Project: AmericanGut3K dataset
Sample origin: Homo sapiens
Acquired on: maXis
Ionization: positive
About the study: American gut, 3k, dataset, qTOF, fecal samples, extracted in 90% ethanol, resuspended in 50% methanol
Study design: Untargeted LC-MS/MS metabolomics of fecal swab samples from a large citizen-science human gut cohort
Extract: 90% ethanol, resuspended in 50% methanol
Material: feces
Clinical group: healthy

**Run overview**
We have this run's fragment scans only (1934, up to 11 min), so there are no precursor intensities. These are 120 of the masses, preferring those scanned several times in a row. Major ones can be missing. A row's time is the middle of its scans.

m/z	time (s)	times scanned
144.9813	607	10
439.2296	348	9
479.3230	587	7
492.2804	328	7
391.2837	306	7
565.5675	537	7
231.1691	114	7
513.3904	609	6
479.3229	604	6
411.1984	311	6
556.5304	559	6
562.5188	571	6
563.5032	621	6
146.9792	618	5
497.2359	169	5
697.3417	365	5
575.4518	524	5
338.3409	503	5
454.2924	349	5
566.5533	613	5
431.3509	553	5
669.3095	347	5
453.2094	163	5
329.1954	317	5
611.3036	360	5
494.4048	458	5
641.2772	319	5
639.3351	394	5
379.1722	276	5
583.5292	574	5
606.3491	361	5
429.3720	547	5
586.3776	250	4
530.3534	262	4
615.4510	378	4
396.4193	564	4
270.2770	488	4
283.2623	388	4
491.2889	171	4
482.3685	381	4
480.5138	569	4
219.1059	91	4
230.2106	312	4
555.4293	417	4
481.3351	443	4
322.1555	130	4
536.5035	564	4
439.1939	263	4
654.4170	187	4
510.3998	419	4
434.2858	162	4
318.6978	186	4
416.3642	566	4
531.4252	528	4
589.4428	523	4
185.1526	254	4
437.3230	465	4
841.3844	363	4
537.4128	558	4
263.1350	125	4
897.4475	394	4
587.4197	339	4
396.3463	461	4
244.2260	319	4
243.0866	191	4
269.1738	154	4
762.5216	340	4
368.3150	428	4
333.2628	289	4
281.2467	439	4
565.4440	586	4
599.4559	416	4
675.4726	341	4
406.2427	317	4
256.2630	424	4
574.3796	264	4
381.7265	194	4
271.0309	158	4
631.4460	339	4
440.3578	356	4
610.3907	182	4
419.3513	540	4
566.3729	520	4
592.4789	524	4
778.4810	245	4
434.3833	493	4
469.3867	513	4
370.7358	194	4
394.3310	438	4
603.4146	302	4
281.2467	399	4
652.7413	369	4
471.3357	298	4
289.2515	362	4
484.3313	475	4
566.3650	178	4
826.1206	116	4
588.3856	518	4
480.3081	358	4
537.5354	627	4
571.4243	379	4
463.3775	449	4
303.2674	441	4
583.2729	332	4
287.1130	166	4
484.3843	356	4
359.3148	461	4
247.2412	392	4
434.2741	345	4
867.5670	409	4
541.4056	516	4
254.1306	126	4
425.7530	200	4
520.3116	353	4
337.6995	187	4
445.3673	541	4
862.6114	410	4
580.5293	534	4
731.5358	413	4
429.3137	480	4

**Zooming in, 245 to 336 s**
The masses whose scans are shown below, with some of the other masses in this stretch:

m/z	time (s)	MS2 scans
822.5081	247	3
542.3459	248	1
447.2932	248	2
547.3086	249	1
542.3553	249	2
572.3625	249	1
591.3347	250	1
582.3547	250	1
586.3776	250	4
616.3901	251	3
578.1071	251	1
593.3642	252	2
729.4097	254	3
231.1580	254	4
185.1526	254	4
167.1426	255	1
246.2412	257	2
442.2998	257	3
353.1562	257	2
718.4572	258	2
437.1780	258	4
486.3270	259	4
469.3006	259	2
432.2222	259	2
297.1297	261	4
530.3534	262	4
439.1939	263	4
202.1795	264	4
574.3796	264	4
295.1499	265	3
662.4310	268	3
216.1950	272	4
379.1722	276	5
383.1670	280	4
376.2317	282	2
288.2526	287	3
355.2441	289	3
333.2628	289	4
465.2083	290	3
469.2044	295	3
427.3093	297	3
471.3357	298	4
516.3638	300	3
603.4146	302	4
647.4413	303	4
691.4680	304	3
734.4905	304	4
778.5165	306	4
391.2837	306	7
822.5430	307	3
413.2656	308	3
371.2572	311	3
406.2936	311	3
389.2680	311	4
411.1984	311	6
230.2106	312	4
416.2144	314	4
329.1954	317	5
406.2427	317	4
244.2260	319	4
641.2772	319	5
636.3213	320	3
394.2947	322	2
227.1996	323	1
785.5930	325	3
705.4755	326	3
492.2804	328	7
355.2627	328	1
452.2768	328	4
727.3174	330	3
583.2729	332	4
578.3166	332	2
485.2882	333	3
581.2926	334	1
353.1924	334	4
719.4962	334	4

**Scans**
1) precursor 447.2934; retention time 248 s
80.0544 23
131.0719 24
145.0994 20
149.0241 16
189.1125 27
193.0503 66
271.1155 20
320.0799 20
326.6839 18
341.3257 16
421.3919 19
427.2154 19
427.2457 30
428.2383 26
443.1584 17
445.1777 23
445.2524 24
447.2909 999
Best ion formula, uncertain: C21H44NaO8+. This ion alone may not settle the call.

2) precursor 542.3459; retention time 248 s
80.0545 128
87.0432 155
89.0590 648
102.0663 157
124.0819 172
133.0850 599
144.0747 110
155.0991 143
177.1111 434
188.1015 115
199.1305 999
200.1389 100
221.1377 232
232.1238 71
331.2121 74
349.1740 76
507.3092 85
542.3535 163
Fragments with one fitting formula: 144.0747 C5H10N3O2+, 89.0590 C4H9O2+, 87.0432 C4H7O2+. Often a marker: 89.0590 (polyethylene glycol unit); isomers are possible.

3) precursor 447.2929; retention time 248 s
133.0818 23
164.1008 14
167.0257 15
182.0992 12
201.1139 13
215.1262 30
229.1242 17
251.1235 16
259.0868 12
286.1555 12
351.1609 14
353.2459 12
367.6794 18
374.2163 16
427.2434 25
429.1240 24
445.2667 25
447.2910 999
Best ion formula, uncertain: C21H44NaO8+. This ion alone may not settle the call.

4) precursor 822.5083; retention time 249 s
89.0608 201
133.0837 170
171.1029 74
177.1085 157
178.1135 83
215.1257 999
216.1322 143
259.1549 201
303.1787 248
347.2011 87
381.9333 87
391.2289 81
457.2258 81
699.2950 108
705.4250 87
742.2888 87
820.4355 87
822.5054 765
Composition C37H76NO18+; not identified further. A better scan would help confirm this.

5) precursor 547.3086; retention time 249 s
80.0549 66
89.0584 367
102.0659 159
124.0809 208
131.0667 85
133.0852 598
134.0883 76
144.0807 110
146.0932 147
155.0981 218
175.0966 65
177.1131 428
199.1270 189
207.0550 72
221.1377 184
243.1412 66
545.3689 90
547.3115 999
Best ion formula, uncertain: C27H47O11+. A better scan would help confirm this.

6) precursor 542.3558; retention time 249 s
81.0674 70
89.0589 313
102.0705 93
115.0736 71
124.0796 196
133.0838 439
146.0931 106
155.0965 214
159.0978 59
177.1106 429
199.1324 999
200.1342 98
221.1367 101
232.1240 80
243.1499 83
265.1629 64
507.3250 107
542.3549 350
Best ion formula, uncertain: C25H52NO11+. A better scan would help confirm this.

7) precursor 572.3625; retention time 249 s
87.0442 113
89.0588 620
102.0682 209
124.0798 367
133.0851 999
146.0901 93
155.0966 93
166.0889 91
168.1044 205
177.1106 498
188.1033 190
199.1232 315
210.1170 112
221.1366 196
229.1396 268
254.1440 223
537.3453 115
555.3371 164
Best ion formula, uncertain: C26H54NO12+. A better scan would help confirm this.

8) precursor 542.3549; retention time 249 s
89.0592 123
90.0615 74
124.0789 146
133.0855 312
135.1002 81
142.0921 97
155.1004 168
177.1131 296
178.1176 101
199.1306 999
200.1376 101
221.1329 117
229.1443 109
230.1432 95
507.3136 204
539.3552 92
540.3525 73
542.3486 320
Mass differences fit H2O + NH3 to 507.3136. Best ion formula, uncertain: C25H52NO11+. A better scan would help confirm this.

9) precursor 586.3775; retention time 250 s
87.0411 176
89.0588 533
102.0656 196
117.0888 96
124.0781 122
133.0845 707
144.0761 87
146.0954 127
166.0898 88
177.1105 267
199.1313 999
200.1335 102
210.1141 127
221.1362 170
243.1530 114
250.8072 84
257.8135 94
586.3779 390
Ion C27H56NO12+, likely [M+NH4]+ of C27H52O12; structure open. A better scan would help confirm this.

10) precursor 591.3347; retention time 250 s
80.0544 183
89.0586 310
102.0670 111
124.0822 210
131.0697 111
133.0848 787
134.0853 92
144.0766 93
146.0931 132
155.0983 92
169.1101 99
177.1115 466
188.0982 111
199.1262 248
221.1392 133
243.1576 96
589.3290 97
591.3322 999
Comes out with scan 9, and the two masses fit one molecule, C27H52O12, as [M+NH4]+ there and [M+Na]+ here. Going by this scan only: Best ion formula, uncertain: C29H51O12+. A better scan would help confirm this.

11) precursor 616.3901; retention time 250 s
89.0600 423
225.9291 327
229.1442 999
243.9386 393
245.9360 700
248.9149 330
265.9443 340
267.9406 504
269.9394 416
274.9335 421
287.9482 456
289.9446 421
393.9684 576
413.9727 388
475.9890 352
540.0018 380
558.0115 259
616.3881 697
Best ion formula, uncertain: C28H58NO13+. A better scan would help confirm this. Much of the strong signal is not assigned to this ion.

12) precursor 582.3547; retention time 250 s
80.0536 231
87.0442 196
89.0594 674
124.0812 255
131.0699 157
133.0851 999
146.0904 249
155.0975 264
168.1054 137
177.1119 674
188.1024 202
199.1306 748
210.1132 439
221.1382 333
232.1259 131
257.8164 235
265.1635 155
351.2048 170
Fragments with one fitting formula: 146.0904 C5H12N3O2+, 131.0699 C6H11O3+, 89.0594 C4H9O2+, 87.0442 C4H7O2+. Often a marker: 89.0594 (polyethylene glycol unit); isomers are possible.

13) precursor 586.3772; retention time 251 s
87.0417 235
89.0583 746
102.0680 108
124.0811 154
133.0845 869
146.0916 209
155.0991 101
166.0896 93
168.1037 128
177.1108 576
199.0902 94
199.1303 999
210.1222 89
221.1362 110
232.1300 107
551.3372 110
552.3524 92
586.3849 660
Mass differences fit H2O + NH3 to 551.3372. Fragments with one fitting formula: 89.0583 C4H9O2+. Often a marker: 89.0583 (polyethylene glycol unit); isomers are possible.

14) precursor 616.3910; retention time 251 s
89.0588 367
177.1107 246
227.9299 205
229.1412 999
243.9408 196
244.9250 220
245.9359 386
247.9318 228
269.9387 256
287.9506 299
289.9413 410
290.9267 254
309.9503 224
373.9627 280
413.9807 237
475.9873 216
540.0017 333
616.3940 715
Fragments with one fitting formula: 89.0588 C4H9O2+. Often a marker: 89.0588 (polyethylene glycol unit); isomers are possible.

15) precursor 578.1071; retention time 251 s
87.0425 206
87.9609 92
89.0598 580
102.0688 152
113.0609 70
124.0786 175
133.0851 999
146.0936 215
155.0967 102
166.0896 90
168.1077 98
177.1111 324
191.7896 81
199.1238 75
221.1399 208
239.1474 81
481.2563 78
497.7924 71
Fragments with one fitting formula: 89.0598 C4H9O2+, 87.0425 C4H7O2+. Often a marker: 89.0598 (polyethylene glycol unit); isomers are possible.

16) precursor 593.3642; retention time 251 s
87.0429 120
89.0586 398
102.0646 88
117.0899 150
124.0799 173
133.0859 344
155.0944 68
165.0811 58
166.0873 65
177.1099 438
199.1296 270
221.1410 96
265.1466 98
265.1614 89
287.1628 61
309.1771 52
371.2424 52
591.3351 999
Fragments with one fitting formula: 133.0859 C6H13O3+, 102.0646 C3H8N3O+, 89.0586 C4H9O2+, 87.0429 C4H7O2+. Often a marker: 133.0859 (polyethylene glycol unit), 89.0586 (polyethylene glycol unit); isomers are possible.

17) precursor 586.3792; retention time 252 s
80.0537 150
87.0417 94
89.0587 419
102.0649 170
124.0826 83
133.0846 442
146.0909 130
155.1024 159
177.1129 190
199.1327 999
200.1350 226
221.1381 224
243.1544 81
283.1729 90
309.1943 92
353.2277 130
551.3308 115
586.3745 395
Ion C27H56NO12+, likely [M+NH4]+ of C27H52O12; structure open. A better scan would help confirm this.

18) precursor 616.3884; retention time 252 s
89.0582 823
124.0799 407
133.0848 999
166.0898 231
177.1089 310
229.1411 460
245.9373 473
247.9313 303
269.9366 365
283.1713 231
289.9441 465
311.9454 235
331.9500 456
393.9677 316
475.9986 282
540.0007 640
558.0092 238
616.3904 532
Best ion formula, uncertain: C28H58NO13+. A better scan would help confirm this. Much of the strong signal is not assigned to this ion.

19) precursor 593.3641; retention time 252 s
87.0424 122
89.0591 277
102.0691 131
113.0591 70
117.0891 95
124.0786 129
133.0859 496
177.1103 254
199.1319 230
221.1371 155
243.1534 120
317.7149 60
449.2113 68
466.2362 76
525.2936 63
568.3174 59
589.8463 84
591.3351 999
Fragments with one fitting formula: 133.0859 C6H13O3+, 89.0591 C4H9O2+, 87.0424 C4H7O2+. Often a marker: 133.0859 (polyethylene glycol unit), 89.0591 (polyethylene glycol unit); isomers are possible.

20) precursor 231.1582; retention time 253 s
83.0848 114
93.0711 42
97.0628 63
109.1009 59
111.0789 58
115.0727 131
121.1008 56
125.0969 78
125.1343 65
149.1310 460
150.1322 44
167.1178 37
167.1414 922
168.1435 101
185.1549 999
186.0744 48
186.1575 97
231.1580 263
Mass differences fit CH2O2 + H2O to 167.1414. Ion C12H23O4+, likely [M+H]+ of C12H22O4; structure open. A better scan would help confirm this.

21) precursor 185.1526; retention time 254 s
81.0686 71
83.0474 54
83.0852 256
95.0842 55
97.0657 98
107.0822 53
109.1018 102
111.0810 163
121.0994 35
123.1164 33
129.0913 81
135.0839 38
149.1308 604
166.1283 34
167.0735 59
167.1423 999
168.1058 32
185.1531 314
Mass differences fit 2 H2O to 149.1308. Ion C11H21O2+, likely [M+H]+ of C11H20O2; structure open. Likely class: Lactones.

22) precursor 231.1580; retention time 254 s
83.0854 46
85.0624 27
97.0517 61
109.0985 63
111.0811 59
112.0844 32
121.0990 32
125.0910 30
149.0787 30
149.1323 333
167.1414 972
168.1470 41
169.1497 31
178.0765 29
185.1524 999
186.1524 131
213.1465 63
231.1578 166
Ion C12H23O4+, likely [M+H]+ of C12H22O4; structure open.

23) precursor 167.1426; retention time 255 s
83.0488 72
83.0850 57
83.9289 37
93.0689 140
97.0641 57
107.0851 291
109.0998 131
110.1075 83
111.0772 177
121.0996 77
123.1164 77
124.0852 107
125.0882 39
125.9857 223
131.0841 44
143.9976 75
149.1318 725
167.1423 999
Elutes with scan 21, and the two masses fit one molecule, C11H20O2, as [M+H]+ there and [M+H-H2O]+ here. The ion is then C11H19O+.

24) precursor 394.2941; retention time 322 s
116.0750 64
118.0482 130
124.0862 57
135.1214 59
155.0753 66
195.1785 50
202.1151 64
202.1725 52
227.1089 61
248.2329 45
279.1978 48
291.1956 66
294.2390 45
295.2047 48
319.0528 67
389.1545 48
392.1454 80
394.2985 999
Mass differences fit C6H10O4 to 248.2329. Fragments with one fitting formula: 118.0482 C4H8NO3+.

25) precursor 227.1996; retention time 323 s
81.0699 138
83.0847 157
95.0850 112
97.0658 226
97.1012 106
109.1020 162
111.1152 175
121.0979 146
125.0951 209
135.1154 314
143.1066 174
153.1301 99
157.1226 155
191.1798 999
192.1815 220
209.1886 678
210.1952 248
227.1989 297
Mass differences fit H2O to 209.1886. Composition C14H27O2+; not identified further. A better scan would help confirm this.

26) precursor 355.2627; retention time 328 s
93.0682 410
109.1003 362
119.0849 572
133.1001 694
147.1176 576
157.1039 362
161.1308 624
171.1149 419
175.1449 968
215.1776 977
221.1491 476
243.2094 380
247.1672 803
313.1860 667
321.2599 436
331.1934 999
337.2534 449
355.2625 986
Composition C24H35O2+; not identified further. A better scan would help confirm this.

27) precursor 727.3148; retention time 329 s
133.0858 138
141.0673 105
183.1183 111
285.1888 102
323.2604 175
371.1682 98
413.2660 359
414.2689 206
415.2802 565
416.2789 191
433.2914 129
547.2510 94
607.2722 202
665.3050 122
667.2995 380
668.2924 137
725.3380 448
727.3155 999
Mass differences fit C6H12O6 to 547.2510. Fragments with one fitting formula: 133.0858 C6H13O3+. Often a marker: 133.0858 (polyethylene glycol unit); isomers are possible.

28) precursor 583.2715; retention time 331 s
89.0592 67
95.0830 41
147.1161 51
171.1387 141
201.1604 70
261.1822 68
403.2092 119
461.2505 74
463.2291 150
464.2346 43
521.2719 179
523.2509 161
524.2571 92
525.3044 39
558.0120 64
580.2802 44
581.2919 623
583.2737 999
Fragments with one fitting formula: 147.1161 C11H15+, 89.0592 C4H9O2+.

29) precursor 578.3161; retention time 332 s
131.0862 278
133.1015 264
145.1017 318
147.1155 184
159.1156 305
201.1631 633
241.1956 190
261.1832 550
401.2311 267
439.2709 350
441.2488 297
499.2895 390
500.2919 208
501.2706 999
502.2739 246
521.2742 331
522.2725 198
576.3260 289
Best ion formula, uncertain: C27H48NO12+. A better scan would help confirm this.

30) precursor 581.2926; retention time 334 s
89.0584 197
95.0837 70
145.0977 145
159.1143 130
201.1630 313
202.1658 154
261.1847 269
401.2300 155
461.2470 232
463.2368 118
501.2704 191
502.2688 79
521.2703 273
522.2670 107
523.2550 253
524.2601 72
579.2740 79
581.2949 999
Mass differences fit C2H4O2 to 521.2703. Best ion formula, uncertain: C30H45O11+. A better scan would help confirm this.

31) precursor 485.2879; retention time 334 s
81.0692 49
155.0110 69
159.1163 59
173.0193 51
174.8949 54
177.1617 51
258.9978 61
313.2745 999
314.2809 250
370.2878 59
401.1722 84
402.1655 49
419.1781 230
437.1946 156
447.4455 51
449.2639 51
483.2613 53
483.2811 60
Best ion formula, uncertain: C22H46O9P+.

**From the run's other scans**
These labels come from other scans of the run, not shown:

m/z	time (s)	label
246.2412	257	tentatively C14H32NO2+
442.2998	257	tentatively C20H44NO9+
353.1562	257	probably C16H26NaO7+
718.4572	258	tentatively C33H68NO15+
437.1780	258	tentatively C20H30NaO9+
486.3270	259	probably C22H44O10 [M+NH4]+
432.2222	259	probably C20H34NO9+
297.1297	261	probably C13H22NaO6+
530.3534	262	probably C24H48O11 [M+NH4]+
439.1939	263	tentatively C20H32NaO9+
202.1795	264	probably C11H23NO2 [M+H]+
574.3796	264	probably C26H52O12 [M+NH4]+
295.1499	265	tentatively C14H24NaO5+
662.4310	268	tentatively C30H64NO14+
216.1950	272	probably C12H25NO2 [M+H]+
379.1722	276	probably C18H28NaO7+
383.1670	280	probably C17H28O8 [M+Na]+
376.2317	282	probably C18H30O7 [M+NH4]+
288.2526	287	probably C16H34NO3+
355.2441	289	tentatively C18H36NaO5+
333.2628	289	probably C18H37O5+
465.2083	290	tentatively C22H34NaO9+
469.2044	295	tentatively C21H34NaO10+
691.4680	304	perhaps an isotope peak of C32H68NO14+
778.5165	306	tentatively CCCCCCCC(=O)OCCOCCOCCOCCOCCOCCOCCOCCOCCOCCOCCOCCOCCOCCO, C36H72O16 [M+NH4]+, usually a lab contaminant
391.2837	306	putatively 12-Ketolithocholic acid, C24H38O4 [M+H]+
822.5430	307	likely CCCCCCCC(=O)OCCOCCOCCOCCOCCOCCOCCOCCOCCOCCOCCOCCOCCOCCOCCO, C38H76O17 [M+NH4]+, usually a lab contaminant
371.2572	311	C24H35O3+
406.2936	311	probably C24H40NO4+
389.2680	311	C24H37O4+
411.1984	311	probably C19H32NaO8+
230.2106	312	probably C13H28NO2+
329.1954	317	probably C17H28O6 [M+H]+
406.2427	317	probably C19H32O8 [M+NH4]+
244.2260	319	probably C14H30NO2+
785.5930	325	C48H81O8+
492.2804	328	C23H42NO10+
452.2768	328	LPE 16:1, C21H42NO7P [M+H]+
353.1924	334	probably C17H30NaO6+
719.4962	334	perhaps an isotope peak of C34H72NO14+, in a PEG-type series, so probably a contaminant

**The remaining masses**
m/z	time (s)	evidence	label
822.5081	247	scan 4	probably C37H76NO18+, in a PEG-type series, so probably a contaminant
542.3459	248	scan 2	unknown
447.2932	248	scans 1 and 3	tentatively C21H44NaO8+
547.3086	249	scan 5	tentatively C27H47O11+
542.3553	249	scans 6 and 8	tentatively C25H52NO11+
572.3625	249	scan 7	tentatively C26H54NO12+
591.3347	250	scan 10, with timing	tentatively C29H51O12+, though it may just be [M+Na]+ of the molecule that gives 586.3776 (C27H52O12)
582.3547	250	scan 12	unknown
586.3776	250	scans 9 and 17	probably C27H52O12 [M+NH4]+
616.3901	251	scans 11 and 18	tentatively C28H58NO13+ (the spectrum may be mixed)
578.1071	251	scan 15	unknown
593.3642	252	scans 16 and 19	unknown
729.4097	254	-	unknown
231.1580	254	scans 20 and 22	probably C12H22O4 [M+H]+
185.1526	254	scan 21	probably C11H20O2 [M+H]+
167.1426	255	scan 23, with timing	probably [M+H-H2O]+ of the molecule that gives 185.1526 (C11H20O2)
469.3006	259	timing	probably [M+H]+ of the molecule that gives 486.3270 (C22H44O10)
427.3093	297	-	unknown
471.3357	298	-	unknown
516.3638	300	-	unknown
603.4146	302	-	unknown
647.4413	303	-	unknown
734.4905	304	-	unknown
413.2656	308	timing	probably [M+Na]+ of the molecule that gives 391.2837 (putatively 12-Ketolithocholic acid)
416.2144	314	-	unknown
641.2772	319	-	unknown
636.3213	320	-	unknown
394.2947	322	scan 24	unknown
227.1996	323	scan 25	probably C14H27O2+
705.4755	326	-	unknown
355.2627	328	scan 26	probably C24H35O2+
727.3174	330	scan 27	unknown
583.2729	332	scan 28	unknown
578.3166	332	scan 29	tentatively C27H48NO12+
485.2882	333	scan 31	tentatively C22H46O9P+
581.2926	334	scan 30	tentatively C30H45O11+

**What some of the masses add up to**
- At 254 s, 2 masses probably come from one molecule, C11H20O2: 185.1526 [M+H]+ and 167.1426 [M+H-H2O]+.
- At 259 s, 2 masses probably come from one molecule, C22H44O10: 486.3270 [M+NH4]+ and 469.3006 [M+H]+.
- At 306 s, 2 masses probably come from one molecule, putatively 12-Ketolithocholic acid (C24H38O4): 391.2837 [M+H]+ and 413.2656 [M+Na]+.